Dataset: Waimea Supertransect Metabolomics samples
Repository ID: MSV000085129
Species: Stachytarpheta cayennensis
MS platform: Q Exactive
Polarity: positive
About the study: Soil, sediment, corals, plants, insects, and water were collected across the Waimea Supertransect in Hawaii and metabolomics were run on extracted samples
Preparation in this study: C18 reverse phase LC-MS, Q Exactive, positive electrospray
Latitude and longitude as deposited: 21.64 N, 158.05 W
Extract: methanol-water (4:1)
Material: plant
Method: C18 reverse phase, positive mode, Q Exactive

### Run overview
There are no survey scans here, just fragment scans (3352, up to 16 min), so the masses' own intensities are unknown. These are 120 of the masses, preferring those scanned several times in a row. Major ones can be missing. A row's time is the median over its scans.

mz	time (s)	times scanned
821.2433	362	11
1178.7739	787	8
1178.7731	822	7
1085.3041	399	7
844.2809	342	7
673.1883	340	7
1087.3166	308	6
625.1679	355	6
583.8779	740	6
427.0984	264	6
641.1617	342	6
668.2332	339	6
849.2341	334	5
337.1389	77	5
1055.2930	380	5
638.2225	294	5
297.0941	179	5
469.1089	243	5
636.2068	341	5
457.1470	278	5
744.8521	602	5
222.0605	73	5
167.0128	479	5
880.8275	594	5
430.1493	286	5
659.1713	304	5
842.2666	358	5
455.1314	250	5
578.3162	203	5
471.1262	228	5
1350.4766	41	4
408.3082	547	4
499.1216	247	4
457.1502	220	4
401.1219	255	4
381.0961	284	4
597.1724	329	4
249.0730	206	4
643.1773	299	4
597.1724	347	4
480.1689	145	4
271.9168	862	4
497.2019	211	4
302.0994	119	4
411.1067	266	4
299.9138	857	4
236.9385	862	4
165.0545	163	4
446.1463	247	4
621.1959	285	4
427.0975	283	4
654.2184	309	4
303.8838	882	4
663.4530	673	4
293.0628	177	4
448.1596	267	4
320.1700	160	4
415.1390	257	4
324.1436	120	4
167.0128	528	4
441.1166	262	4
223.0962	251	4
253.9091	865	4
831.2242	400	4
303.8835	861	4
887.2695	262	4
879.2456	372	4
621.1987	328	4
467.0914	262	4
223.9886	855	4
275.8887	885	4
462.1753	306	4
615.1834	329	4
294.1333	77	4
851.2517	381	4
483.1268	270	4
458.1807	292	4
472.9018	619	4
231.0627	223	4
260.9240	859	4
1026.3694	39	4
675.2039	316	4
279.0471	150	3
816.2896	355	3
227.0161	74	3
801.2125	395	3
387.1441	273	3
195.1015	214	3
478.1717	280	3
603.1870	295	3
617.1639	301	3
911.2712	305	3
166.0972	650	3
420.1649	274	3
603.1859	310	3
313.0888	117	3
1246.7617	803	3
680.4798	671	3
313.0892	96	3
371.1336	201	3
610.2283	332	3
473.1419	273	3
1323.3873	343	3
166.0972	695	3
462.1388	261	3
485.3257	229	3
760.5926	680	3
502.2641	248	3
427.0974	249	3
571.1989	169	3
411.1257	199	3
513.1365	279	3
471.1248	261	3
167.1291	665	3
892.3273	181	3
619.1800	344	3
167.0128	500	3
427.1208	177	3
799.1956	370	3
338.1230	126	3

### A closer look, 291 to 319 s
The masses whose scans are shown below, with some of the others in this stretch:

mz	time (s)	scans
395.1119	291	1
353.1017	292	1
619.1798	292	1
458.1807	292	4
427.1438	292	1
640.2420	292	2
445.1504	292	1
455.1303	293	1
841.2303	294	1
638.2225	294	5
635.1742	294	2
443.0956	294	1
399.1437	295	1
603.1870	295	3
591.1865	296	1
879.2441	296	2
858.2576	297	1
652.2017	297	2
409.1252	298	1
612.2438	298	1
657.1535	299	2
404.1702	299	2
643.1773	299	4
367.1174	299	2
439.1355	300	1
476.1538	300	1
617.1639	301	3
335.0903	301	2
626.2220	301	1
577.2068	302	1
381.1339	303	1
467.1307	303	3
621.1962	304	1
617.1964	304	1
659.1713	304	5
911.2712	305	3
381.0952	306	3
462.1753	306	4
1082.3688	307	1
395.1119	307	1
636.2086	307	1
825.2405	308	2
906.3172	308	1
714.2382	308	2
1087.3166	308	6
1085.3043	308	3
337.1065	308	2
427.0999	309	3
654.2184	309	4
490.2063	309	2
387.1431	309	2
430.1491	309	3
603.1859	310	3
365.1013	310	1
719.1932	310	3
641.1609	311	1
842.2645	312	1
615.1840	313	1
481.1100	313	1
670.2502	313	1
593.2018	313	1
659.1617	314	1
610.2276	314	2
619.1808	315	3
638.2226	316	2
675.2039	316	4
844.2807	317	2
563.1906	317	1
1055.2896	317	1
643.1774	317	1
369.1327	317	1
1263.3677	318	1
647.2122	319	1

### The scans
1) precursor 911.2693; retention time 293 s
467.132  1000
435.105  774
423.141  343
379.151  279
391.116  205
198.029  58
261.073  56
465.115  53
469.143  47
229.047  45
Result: Tentative composition C46H48NaO18+.
Peak assignments:
- m/z 229.047 C11H10NaO4+
- m/z 261.073 C12H14NaO5+
- m/z 379.151 C21H24NaO5+
- m/z 391.116 C21H20NaO6+
- m/z 423.141 C22H24NaO7+
- m/z 435.105 C22H20NaO8+
- m/z 465.115 C32H17O4+
- m/z 467.132 C23H24NaO9+

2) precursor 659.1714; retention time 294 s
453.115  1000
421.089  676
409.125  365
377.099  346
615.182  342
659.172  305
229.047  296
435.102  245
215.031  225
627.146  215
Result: Tentative composition C33H32NaO13+. A better scan would help confirm this.
Peak assignments:
- m/z 215.031 C10H8NaO4+
- m/z 229.047 C11H10NaO4+
- m/z 421.089 C21H18NaO8+
- m/z 453.115 C31H17O4+
- m/z 659.172 C33H32NaO13+ precursor

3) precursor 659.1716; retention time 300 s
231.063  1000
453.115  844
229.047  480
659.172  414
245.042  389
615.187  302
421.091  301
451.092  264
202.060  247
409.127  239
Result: Tentative composition C33H32NaO13+. Another ion of the same compound would help confirm this.
Peak assignments:
- m/z 202.060 C10H11NaO3+•
- m/z 229.047 C11H10NaO4+
- m/z 231.063 C11H12NaO4+
- m/z 245.042 C11H10NaO5+
- m/z 409.127 C21H22NaO7+
- m/z 421.091 C21H18NaO8+
- m/z 453.115 C22H22NaO9+
- m/z 615.187 C32H32NaO11+ loss of CO2
- m/z 659.172 C33H32NaO13+ precursor

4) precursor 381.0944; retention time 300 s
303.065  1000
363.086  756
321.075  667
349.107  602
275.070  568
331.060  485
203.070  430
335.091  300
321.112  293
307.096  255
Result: The ion is C21H17O7+.
Peak assignments:
- m/z 203.070 C12H11O3+
- m/z 275.070 C18H11O3+
- m/z 303.065 C19H11O4+ loss of C2H6O3
- m/z 321.075 C19H13O5+ loss of C2H4O2
- m/z 331.060 C20H11O5+
- m/z 335.091 C20H15O5+ loss of CH2O2
- m/z 363.086 C21H15O6+ loss of H2O

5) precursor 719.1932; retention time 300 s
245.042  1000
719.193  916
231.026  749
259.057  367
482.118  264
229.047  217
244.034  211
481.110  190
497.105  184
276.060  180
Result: Tentative composition C35H36NaO15+. Another ion of the same compound would help confirm this.
Peak assignments:
- m/z 229.047 C11H10NaO4+
- m/z 231.026 C10H8NaO5+
- m/z 244.034 C11H9NaO5+•
- m/z 245.042 C11H10NaO5+
- m/z 259.057 C12H12NaO5+
- m/z 276.060 C12H13NaO6+•
- m/z 482.118 C23H23NaO10+•
- m/z 497.105 C23H22NaO11+
- m/z 719.193 C35H36NaO15+ precursor

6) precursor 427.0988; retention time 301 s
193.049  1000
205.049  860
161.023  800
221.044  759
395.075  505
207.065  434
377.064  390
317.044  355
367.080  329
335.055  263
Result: Neutral losses: CH4O to 395.075. Ranked ion formulas (unconfirmed): C20H20NaO9+, score 0.16.

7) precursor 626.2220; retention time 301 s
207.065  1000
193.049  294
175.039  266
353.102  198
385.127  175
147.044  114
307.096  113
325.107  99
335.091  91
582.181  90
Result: Likely formula C32H32O12 ([M+NH4]+, ion C32H36NO12+).
Peak assignments:
- m/z 147.044 C9H7O2+
- m/z 175.039 C10H7O3+
- m/z 193.049 C10H9O4+
- m/z 207.065 C11H11O4+
- m/z 325.107 C19H17O5+
- m/z 353.102 C20H17O6+

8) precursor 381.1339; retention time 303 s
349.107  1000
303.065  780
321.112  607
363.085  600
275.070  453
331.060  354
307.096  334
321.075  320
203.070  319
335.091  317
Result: Likely metal adduct ion.

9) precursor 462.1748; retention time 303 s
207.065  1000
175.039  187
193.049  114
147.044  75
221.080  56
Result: Likely formula C23H24O9 ([M+NH4]+, ion C23H28NO9+).
Peak assignments:
- m/z 147.044 C9H7O2+
- m/z 175.039 C10H7O3+
- m/z 193.049 C10H9O4+
- m/z 207.065 C11H11O4+
- m/z 221.080 C12H13O4+

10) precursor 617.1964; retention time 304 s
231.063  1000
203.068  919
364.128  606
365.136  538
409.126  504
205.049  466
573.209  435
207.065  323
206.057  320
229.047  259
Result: Likely formula C32H34O11 ([M+Na]+, ion C32H34NaO11+).
Peak assignments:
- m/z 203.068 C10H12NaO3+
- m/z 205.049 C11H9O4+
- m/z 206.057 C11H10O4+•
- m/z 207.065 C11H11O4+
- m/z 229.047 C11H10NaO4+
- m/z 231.063 C11H12NaO4+
- m/z 364.128 C20H21NaO5+•
- m/z 365.136 C20H22NaO5+
- m/z 409.126 C21H22NaO7+
- m/z 573.209 C31H34NaO9+ loss of CO2

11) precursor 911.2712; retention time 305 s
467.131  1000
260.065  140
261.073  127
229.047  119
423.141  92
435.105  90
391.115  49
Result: Comes out with scan 9, and together they fit one molecule, C23H24O9, as [M+NH4]+ there and [2M+Na]+ here. That would make the ion C46H48NaO18+.
Peak assignments:
- m/z 229.047 C11H10NaO4+
- m/z 260.065 C12H13NaO5+•
- m/z 261.073 C12H14NaO5+
- m/z 391.115 C21H20NaO6+
- m/z 423.141 C22H24NaO7+
- m/z 435.105 C22H20NaO8+
- m/z 467.131 C23H24NaO9+

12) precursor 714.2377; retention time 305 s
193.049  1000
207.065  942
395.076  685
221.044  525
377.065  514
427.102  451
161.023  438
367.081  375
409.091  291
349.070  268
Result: Likely formula C35H36O15 ([M+NH4]+, ion C35H40NO15+).
Peak assignments:
- m/z 161.023 C9H5O3+
- m/z 193.049 C10H9O4+
- m/z 207.065 C11H11O4+
- m/z 221.044 C11H9O5+
- m/z 349.070 C20H13O6+
- m/z 367.081 C20H15O7+
- m/z 377.065 C21H13O7+
- m/z 395.076 C21H15O8+
- m/z 409.091 C22H17O8+
- m/z 427.102 C22H19O9+

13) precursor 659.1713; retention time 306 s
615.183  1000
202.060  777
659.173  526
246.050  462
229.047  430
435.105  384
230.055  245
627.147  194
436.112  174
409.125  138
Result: Likely formula C33H32O13 ([M+Na]+, ion C33H32NaO13+). Another ion of the same compound would help confirm this.
Peak assignments:
- m/z 202.060 C10H11NaO3+•
- m/z 229.047 C11H10NaO4+
- m/z 230.055 C11H11NaO4+•
- m/z 246.050 C11H11NaO5+•
- m/z 409.125 C21H22NaO7+
- m/z 435.105 C22H20NaO8+
- m/z 436.112 C22H21NaO8+•
- m/z 615.183 C32H32NaO11+ loss of CO2
- m/z 627.147 C32H28NaO12+ loss of CH4O
- m/z 659.173 C33H32NaO13+ precursor

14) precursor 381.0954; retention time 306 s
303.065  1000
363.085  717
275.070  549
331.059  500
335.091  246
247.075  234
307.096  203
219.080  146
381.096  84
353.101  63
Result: Tentative composition C21H17O7+.

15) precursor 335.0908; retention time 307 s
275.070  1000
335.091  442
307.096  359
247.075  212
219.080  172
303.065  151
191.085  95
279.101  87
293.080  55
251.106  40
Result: The ion is C20H15O5+.
Peak assignments:
- m/z 191.085 C15H11+
- m/z 219.080 C16H11O+
- m/z 247.075 C17H11O2+ loss of C3H4O3
- m/z 275.070 C18H11O3+ loss of C2H4O2
- m/z 279.101 C18H15O3+ loss of C2O2
- m/z 303.065 C19H11O4+ loss of CH4O
- m/z 307.096 C19H15O4+ loss of CO
- m/z 335.091 C20H15O5+ precursor

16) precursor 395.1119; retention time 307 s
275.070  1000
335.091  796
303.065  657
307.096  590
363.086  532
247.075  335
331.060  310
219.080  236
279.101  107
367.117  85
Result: The ion is C22H19O7+.
Peak assignments:
- m/z 219.080 C16H11O+
- m/z 247.075 C17H11O2+
- m/z 275.070 C18H11O3+
- m/z 279.101 C18H15O3+
- m/z 303.065 C19H11O4+ loss of C3H8O3
- m/z 307.096 C19H15O4+ loss of C3H4O3
- m/z 331.060 C20H11O5+
- m/z 335.091 C20H15O5+ loss of C2H4O2
- m/z 363.086 C21H15O6+ loss of CH4O
- m/z 367.117 C21H19O6+ loss of CO

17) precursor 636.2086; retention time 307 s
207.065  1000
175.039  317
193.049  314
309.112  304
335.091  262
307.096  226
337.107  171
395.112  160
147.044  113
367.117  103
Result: Tentative composition C33H34NO12+.
Peak assignments:
- m/z 147.044 C9H7O2+
- m/z 175.039 C10H7O3+
- m/z 193.049 C10H9O4+
- m/z 207.065 C11H11O4+
- m/z 307.096 C19H15O4+
- m/z 309.112 C19H17O4+
- m/z 335.091 C20H15O5+
- m/z 337.107 C20H17O5+
- m/z 367.117 C21H19O6+
- m/z 395.112 C22H19O7+

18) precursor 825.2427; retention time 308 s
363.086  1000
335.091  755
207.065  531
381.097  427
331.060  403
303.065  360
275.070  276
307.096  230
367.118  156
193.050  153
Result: Tentative composition C44H41O16+.
Peak assignments:
- m/z 193.050 C10H9O4+
- m/z 207.065 C11H11O4+
- m/z 275.070 C18H11O3+
- m/z 303.065 C19H11O4+
- m/z 331.060 C20H11O5+
- m/z 335.091 C20H15O5+
- m/z 363.086 C21H15O6+
- m/z 367.118 C21H19O6+
- m/z 381.097 C21H17O7+

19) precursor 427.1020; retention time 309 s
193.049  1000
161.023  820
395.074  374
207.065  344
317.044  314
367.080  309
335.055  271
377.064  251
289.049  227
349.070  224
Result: Tentative composition C22H19O9+. A better scan would help confirm this.
Peak assignments:
- m/z 161.023 C9H5O3+
- m/z 193.049 C10H9O4+
- m/z 207.065 C11H11O4+
- m/z 335.055 C19H11O6+ loss of C3H8O3
- m/z 349.070 C20H13O6+ loss of C2H6O3

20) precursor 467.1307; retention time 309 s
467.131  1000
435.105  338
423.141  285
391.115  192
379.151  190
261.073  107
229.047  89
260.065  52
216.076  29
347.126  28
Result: Likely formula C23H24O9 ([M+Na]+, ion C23H24NaO9+).
Peak assignments:
- m/z 229.047 C11H10NaO4+
- m/z 260.065 C12H13NaO5+•
- m/z 261.073 C12H14NaO5+
- m/z 347.126 C20H20NaO4+
- m/z 379.151 C21H24NaO5+ loss of C2O4
- m/z 391.115 C21H20NaO6+ loss of C2H4O3
- m/z 423.141 C22H24NaO7+ loss of CO2
- m/z 435.105 C22H20NaO8+ loss of CH4O
- m/z 467.131 C23H24NaO9+ precursor

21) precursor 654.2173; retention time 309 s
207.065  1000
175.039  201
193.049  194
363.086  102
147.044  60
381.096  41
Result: Appears at about the same time as scan 13, and together they fit one molecule, C33H32O13, as [M+Na]+ there and [M+NH4]+ here. So this ion is probably C33H36NO13+.
Peak assignments:
- m/z 147.044 C9H7O2+
- m/z 175.039 C10H7O3+
- m/z 193.049 C10H9O4+
- m/z 207.065 C11H11O4+
- m/z 363.086 C21H15O6+
- m/z 381.096 C21H17O7+

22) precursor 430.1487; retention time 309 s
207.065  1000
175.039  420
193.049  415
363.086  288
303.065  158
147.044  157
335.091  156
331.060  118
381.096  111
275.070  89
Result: The ion is C22H24NO8+.
Peak assignments:
- m/z 147.044 C9H7O2+
- m/z 175.039 C10H7O3+
- m/z 193.049 C10H9O4+
- m/z 207.065 C11H11O4+
- m/z 303.065 C19H11O4+
- m/z 331.060 C20H11O5+
- m/z 335.091 C20H15O5+
- m/z 363.086 C21H15O6+
- m/z 381.096 C21H17O7+

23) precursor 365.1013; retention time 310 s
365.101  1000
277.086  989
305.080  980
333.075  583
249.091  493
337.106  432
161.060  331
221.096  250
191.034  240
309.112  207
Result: The ion is C21H17O6+.
Peak assignments:
- m/z 161.060 C10H9O2+
- m/z 191.034 C10H7O4+
- m/z 221.096 C16H13O+
- m/z 249.091 C17H13O2+
- m/z 277.086 C18H13O3+ loss of C3H4O3
- m/z 305.080 C19H13O4+ loss of C2H4O2
- m/z 309.112 C19H17O4+ loss of C2O2
- m/z 333.075 C20H13O5+ loss of CH4O
- m/z 365.101 C21H17O6+ precursor

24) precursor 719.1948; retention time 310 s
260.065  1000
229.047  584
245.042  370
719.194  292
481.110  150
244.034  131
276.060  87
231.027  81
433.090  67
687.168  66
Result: Elutes with scan 12, and together they fit one molecule, C35H36O15, as [M+NH4]+ there and [M+Na]+ here. That would make the ion C35H36NaO15+.
Peak assignments:
- m/z 229.047 C11H10NaO4+
- m/z 231.027 C10H8NaO5+
- m/z 244.034 C11H9NaO5+•
- m/z 245.042 C11H10NaO5+
- m/z 260.065 C12H13NaO5+•
- m/z 433.090 C22H18NaO8+
- m/z 481.110 C23H22NaO10+
- m/z 687.168 C34H32NaO14+ loss of CH4O
- m/z 719.194 C35H36NaO15+ precursor

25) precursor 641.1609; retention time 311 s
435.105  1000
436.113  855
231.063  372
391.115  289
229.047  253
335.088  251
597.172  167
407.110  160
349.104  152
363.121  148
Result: Tentative composition C33H30NaO12+. Another ion of the same compound would help confirm this.
Peak assignments:
- m/z 229.047 C11H10NaO4+
- m/z 231.063 C11H12NaO4+
- m/z 335.088 C18H16NaO5+
- m/z 349.104 C19H18NaO5+
- m/z 363.121 C20H20NaO5+
- m/z 391.115 C21H20NaO6+
- m/z 407.110 C21H20NaO7+
- m/z 435.105 C22H20NaO8+
- m/z 436.113 C22H21NaO8+•
- m/z 597.172 C32H30NaO10+ loss of CO2

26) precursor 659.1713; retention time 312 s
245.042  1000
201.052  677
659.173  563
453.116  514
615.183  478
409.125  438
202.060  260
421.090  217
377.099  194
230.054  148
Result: Likely formula C33H32O13 ([M+Na]+, ion C33H32NaO13+). Another ion of the same compound would help confirm this.
Peak assignments:
- m/z 201.052 C10H10NaO3+
- m/z 202.060 C10H11NaO3+•
- m/z 245.042 C11H10NaO5+
- m/z 377.099 C20H18NaO6+
- m/z 409.125 C21H22NaO7+
- m/z 421.090 C21H18NaO8+
- m/z 453.116 C22H22NaO9+
- m/z 615.183 C32H32NaO11+ loss of CO2
- m/z 659.173 C33H32NaO13+ precursor

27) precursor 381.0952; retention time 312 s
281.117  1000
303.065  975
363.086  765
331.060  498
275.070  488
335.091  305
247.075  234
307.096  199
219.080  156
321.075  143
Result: Tentative composition C21H17O7+.
Peak assignments:
- m/z 219.080 C16H11O+
- m/z 247.075 C17H11O2+
- m/z 275.070 C18H11O3+
- m/z 281.117 C18H17O3+ loss of C3O4
- m/z 303.065 C19H11O4+ loss of C2H6O3
- m/z 321.075 C19H13O5+ loss of C2H4O2
- m/z 331.060 C20H11O5+
- m/z 335.091 C20H15O5+ loss of CH2O2
- m/z 363.086 C21H15O6+ loss of H2O

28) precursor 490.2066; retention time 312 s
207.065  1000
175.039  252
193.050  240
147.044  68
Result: Tentative composition C25H32NO9+.
Peak assignments:
- m/z 147.044 C9H7O2+
- m/z 175.039 C10H7O3+
- m/z 193.050 C10H9O4+
- m/z 207.065 C11H11O4+

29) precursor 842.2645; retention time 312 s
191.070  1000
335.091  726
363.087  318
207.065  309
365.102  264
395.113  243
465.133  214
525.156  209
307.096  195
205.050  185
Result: The ion is C44H44NO16+. Another ion of the same compound would help confirm this.
Peak assignments:
- m/z 191.070 C11H11O3+
- m/z 205.050 C11H9O4+
- m/z 207.065 C11H11O4+
- m/z 307.096 C19H15O4+
- m/z 335.091 C20H15O5+
- m/z 363.087 C21H15O6+
- m/z 365.102 C21H17O6+
- m/z 395.113 C22H19O7+
- m/z 465.133 C29H21O6+
- m/z 525.156 C31H25O8+

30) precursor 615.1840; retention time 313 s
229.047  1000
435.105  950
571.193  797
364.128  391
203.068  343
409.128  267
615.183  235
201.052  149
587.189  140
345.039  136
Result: Likely formula C32H32O11 ([M+Na]+, ion C32H32NaO11+).
Peak assignments:
- m/z 201.052 C10H10NaO3+
- m/z 203.068 C10H12NaO3+
- m/z 229.047 C11H10NaO4+
- m/z 364.128 C20H21NaO5+•
- m/z 409.128 C23H21O7+
- m/z 435.105 C22H20NaO8+
- m/z 571.193 C31H32NaO9+ loss of CO2
- m/z 587.189 C31H32NaO10+ loss of CO
- m/z 615.183 C32H32NaO11+ precursor

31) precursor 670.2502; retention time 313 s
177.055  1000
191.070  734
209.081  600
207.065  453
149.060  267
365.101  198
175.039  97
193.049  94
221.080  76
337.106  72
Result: Likely formula C34H36O13 ([M+NH4]+, ion C34H40NO13+).
Peak assignments:
- m/z 149.060 C9H9O2+
- m/z 175.039 C10H7O3+
- m/z 177.055 C10H9O3+
- m/z 191.070 C11H11O3+
- m/z 193.049 C10H9O4+
- m/z 207.065 C11H11O4+
- m/z 209.081 C11H13O4+
- m/z 221.080 C12H13O4+
- m/z 365.101 C21H17O6+

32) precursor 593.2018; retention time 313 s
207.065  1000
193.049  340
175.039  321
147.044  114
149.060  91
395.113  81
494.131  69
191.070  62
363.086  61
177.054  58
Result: Comes out with scan 30, and the two masses fit one molecule, C32H32O11, as [M+Na]+ there and [M+H]+ here. So this ion is probably C32H33O11+.
Peak assignments:
- m/z 147.044 C9H7O2+
- m/z 149.060 C9H9O2+
- m/z 175.039 C10H7O3+
- m/z 177.054 C10H9O3+
- m/z 191.070 C11H11O3+
- m/z 193.049 C10H9O4+
- m/z 207.065 C11H11O4+
- m/z 363.086 C21H15O6+
- m/z 395.113 C22H19O7+

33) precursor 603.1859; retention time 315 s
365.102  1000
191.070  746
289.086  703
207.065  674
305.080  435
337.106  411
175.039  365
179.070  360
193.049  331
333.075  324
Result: Ranked ion formulas (unconfirmed): C33H31O11+, score 0.76. If right, neutral C33H30O11, [M+H]+. Assuming C33H31O11+: assigned product ions: 365.102 C21H17O6+, 337.106 C20H17O5+, 333.075 C20H13O5+, 305.080 C19H13O4+, 289.086 C19H13O3+, 207.065 C11H11O4+, 193.049 C10H9O4+, 191.070 C11H11O3+, 179.070 C10H11O3+, 175.039 C10H7O3+.

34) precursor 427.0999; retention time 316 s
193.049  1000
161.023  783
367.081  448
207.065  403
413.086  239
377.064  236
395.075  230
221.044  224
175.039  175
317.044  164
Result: Neutral losses: CH4O to 395.075, C2H4O2 to 367.081. Ranked ion formulas (unconfirmed): C20H20NaO9+, score 0.66. If right, neutral C20H20O9, [M+Na]+. Assuming C20H20NaO9+: peaks explained: 413.086 C19H18NaO9+, 395.075 C19H16NaO8+, 221.044 C11H9O5+, 207.065 C11H11O4+, 193.049 C10H9O4+, 175.039 C10H7O3+, 161.023 C9H5O3+.

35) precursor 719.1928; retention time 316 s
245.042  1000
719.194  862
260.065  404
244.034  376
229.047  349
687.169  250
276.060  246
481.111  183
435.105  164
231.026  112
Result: Elutes with scan 12, and together they fit one molecule, C35H36O15, as [M+NH4]+ there and [M+Na]+ here. That would make the ion C35H36NaO15+.
Peak assignments:
- m/z 229.047 C11H10NaO4+
- m/z 231.026 C10H8NaO5+
- m/z 244.034 C11H9NaO5+•
- m/z 245.042 C11H10NaO5+
- m/z 260.065 C12H13NaO5+•
- m/z 276.060 C12H13NaO6+•
- m/z 435.105 C22H20NaO8+
- m/z 481.111 C23H22NaO10+
- m/z 687.169 C34H32NaO14+ loss of CH4O
- m/z 719.194 C35H36NaO15+ precursor

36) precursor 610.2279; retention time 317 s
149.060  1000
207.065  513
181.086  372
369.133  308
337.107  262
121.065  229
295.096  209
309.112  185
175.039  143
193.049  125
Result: Elutes with scan 30, and together they fit one molecule, C32H32O11, as [M+Na]+ there and [M+NH4]+ here. That would make the ion C32H36NO11+.
Peak assignments:
- m/z 121.065 C8H9O+
- m/z 149.060 C9H9O2+
- m/z 175.039 C10H7O3+
- m/z 181.086 C10H13O3+
- m/z 193.049 C10H9O4+
- m/z 207.065 C11H11O4+
- m/z 295.096 C18H15O4+
- m/z 309.112 C19H17O4+
- m/z 337.107 C20H17O5+
- m/z 369.133 C21H21O6+

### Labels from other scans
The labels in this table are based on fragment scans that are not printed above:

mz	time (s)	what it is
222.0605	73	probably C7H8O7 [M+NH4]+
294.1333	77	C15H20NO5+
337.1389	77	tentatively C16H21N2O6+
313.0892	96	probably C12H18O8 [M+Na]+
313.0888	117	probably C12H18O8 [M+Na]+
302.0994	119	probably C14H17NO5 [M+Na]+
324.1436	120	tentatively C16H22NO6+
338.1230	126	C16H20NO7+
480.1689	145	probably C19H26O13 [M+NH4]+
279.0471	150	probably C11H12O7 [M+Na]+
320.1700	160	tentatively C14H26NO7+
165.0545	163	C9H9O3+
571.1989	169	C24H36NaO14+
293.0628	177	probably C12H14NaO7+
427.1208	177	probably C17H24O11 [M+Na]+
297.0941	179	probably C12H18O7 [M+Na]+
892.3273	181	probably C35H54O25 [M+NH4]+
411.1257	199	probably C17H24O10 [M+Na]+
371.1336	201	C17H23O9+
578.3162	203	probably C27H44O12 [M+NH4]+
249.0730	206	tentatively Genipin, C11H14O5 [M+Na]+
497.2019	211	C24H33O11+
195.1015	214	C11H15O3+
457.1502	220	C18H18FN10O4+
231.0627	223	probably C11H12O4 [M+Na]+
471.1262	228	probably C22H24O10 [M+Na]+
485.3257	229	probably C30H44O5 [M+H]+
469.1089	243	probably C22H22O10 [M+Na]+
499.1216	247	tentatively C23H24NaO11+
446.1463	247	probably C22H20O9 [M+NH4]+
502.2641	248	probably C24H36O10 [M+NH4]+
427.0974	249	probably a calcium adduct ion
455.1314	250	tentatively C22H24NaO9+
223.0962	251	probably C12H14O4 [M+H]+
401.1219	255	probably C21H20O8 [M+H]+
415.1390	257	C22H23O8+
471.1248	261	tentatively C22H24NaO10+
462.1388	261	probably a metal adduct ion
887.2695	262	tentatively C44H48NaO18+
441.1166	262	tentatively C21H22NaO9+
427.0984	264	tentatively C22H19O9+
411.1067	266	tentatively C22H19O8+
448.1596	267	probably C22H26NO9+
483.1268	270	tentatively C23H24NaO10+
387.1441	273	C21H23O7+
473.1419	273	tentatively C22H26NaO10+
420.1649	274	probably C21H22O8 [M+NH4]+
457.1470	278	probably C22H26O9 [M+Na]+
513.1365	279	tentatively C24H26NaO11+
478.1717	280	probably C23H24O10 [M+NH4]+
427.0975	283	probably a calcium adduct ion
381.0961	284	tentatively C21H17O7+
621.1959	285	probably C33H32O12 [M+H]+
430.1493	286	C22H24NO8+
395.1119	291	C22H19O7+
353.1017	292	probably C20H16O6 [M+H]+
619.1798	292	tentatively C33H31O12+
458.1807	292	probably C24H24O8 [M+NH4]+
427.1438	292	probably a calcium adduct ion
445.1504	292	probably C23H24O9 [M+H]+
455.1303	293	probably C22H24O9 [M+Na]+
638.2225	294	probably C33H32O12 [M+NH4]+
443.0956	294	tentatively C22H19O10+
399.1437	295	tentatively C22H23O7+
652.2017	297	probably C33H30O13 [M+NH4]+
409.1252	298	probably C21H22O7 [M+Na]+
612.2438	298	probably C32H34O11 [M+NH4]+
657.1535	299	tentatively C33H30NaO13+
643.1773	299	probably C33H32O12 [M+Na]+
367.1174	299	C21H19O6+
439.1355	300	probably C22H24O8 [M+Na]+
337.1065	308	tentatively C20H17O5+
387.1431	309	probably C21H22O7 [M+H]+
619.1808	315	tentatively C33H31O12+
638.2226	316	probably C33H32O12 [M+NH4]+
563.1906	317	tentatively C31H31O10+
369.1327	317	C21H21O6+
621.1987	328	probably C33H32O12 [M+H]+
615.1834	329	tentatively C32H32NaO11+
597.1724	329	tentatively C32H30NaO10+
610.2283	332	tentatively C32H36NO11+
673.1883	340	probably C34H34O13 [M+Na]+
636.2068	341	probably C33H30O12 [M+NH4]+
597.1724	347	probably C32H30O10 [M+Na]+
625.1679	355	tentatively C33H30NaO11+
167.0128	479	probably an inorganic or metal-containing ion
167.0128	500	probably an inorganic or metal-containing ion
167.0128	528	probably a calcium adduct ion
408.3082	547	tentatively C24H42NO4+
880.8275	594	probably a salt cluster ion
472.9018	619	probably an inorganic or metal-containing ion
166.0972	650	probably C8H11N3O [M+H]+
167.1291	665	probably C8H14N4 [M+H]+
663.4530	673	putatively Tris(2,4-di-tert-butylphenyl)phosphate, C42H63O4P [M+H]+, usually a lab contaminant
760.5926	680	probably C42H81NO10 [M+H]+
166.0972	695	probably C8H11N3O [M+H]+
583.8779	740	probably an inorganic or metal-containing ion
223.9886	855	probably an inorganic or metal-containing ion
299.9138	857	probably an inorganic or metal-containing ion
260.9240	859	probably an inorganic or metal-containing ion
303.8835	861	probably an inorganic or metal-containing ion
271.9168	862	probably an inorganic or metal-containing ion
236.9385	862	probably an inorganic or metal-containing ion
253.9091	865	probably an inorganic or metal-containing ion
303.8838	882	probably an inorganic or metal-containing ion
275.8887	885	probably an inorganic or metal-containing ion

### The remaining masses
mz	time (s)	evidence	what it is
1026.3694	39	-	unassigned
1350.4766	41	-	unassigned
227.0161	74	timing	probably [M+Na]+ of the molecule that gives 222.0605 (C7H8O7)
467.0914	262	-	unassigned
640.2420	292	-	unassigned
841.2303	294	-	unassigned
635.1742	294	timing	probably [M+H]+ of the molecule that gives 652.2017 (C33H30O13)
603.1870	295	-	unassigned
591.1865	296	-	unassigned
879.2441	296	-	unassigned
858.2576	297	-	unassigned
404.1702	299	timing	probably [M+NH4]+ of the molecule that gives 409.1252 (C21H22O7)
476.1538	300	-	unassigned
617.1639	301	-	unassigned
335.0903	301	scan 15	C20H15O5+
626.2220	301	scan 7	probably C32H32O12 [M+NH4]+
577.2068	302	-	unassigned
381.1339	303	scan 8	probably a metal adduct ion
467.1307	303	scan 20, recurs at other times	probably C23H24O9 [M+Na]+ (perhaps background, or a peak's tail)
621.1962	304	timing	probably [M+H]+ of the molecule that gives 643.1773 (C33H32O12)
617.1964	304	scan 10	probably C32H34O11 [M+Na]+
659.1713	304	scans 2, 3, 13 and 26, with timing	probably [M+Na]+ of the molecule that gives 654.2184 (C33H32O13)
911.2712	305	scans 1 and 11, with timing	probably [2M+Na]+ of the molecule that gives 462.1753 (C23H24O9)
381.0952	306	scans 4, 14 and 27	C21H17O7+
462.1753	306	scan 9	probably C23H24O9 [M+NH4]+
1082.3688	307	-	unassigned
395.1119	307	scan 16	C22H19O7+
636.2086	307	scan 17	tentatively C33H34NO12+
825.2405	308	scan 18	tentatively C44H41O16+
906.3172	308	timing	probably [2M+NH4]+ of the molecule that gives 462.1753 (C23H24O9)
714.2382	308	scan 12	probably C35H36O15 [M+NH4]+
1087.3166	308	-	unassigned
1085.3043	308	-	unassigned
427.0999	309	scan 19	tentatively C22H19O9+
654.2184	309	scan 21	probably C33H32O13 [M+NH4]+
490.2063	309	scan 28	tentatively C25H32NO9+
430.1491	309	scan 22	C22H24NO8+
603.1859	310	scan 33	unassigned
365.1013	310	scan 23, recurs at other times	C21H17O6+ (perhaps background, or a peak's tail)
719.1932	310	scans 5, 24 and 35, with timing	probably [M+Na]+ of the molecule that gives 714.2382 (C35H36O15)
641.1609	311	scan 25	tentatively C33H30NaO12+
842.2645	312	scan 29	probably C44H44NO16+
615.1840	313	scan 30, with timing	probably [M+Na]+ of the molecule that gives 610.2276 (C32H32O11)
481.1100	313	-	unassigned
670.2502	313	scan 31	probably C34H36O13 [M+NH4]+
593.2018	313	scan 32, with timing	probably [M+H]+ of the molecule that gives 610.2276 (C32H32O11)
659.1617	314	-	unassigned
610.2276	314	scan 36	probably C32H32O11 [M+NH4]+
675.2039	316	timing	probably [M+Na]+ of the molecule that gives 670.2502 (C34H36O13)
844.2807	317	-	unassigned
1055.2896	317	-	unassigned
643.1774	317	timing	probably [M+Na]+ of the molecule that gives 638.2226 (C33H32O12)
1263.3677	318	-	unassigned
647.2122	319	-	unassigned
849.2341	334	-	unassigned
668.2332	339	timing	probably [M+NH4]+ of the molecule that gives 673.1883 (C34H34O13)
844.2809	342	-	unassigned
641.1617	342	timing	probably [M+Na]+ of the molecule that gives 636.2068 (C33H30O12)
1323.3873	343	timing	probably [2M+Na]+ of the molecule that gives 673.1883 (C34H34O13)
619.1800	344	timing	probably [M+H]+ of the molecule that gives 636.2068 (C33H30O12)
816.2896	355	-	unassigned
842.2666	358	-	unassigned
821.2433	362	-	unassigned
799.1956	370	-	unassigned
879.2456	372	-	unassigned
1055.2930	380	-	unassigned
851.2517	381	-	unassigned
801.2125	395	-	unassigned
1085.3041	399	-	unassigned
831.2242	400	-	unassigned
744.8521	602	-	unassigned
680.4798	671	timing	probably [M+NH4]+ of the molecule that gives 663.4530 (putatively Tris(2,4-di-tert-butylphenyl)phosphate), usually a lab contaminant
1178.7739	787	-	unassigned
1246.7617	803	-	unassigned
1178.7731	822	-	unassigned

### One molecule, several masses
- At 73 s, 2 masses probably come from one molecule, C7H8O7: 222.0605 [M+NH4]+ and 227.0161 [M+Na]+.
- At 297 s, 2 masses probably come from one molecule, C33H30O13: 652.2017 [M+NH4]+ and 635.1742 [M+H]+.
- At 298 s, 2 masses probably come from one molecule, C21H22O7: 409.1252 [M+Na]+ and 404.1702 [M+NH4]+.
- At 299 s, 2 masses probably come from one molecule, C33H32O12: 643.1773 [M+Na]+ and 621.1962 [M+H]+.
- At 306 s, 3 masses probably come from one molecule, C23H24O9: 462.1753 [M+NH4]+, 911.2712 [2M+Na]+ and 906.3172 [2M+NH4]+.
- At 308 s, 2 masses probably come from one molecule, C35H36O15: 714.2382 [M+NH4]+ and 719.1932 [M+Na]+.
- At 309 s, 2 masses probably come from one molecule, C33H32O13: 654.2184 [M+NH4]+ and 659.1713 [M+Na]+.
- At 313 s, 2 masses probably come from one molecule, C34H36O13: 670.2502 [M+NH4]+ and 675.2039 [M+Na]+.
- At 314 s, 3 masses probably come from one molecule, C32H32O11: 610.2276 [M+NH4]+, 593.2018 [M+H]+ and 615.1840 [M+Na]+.
- At 316 s, 2 masses probably come from one molecule, C33H32O12: 638.2226 [M+NH4]+ and 643.1774 [M+Na]+.
- At 340 s, 3 masses probably come from one molecule, C34H34O13: 673.1883 [M+Na]+, 668.2332 [M+NH4]+ and 1323.3873 [2M+Na]+.
- At 341 s, 3 masses probably come from one molecule, C33H30O12: 636.2068 [M+NH4]+, 619.1800 [M+H]+ and 641.1617 [M+Na]+.
- At 673 s, 2 masses probably come from one molecule, putatively Tris(2,4-di-tert-butylphenyl)phosphate (C42H63O4P), usually a lab contaminant: 663.4530 [M+H]+ and 680.4798 [M+NH4]+.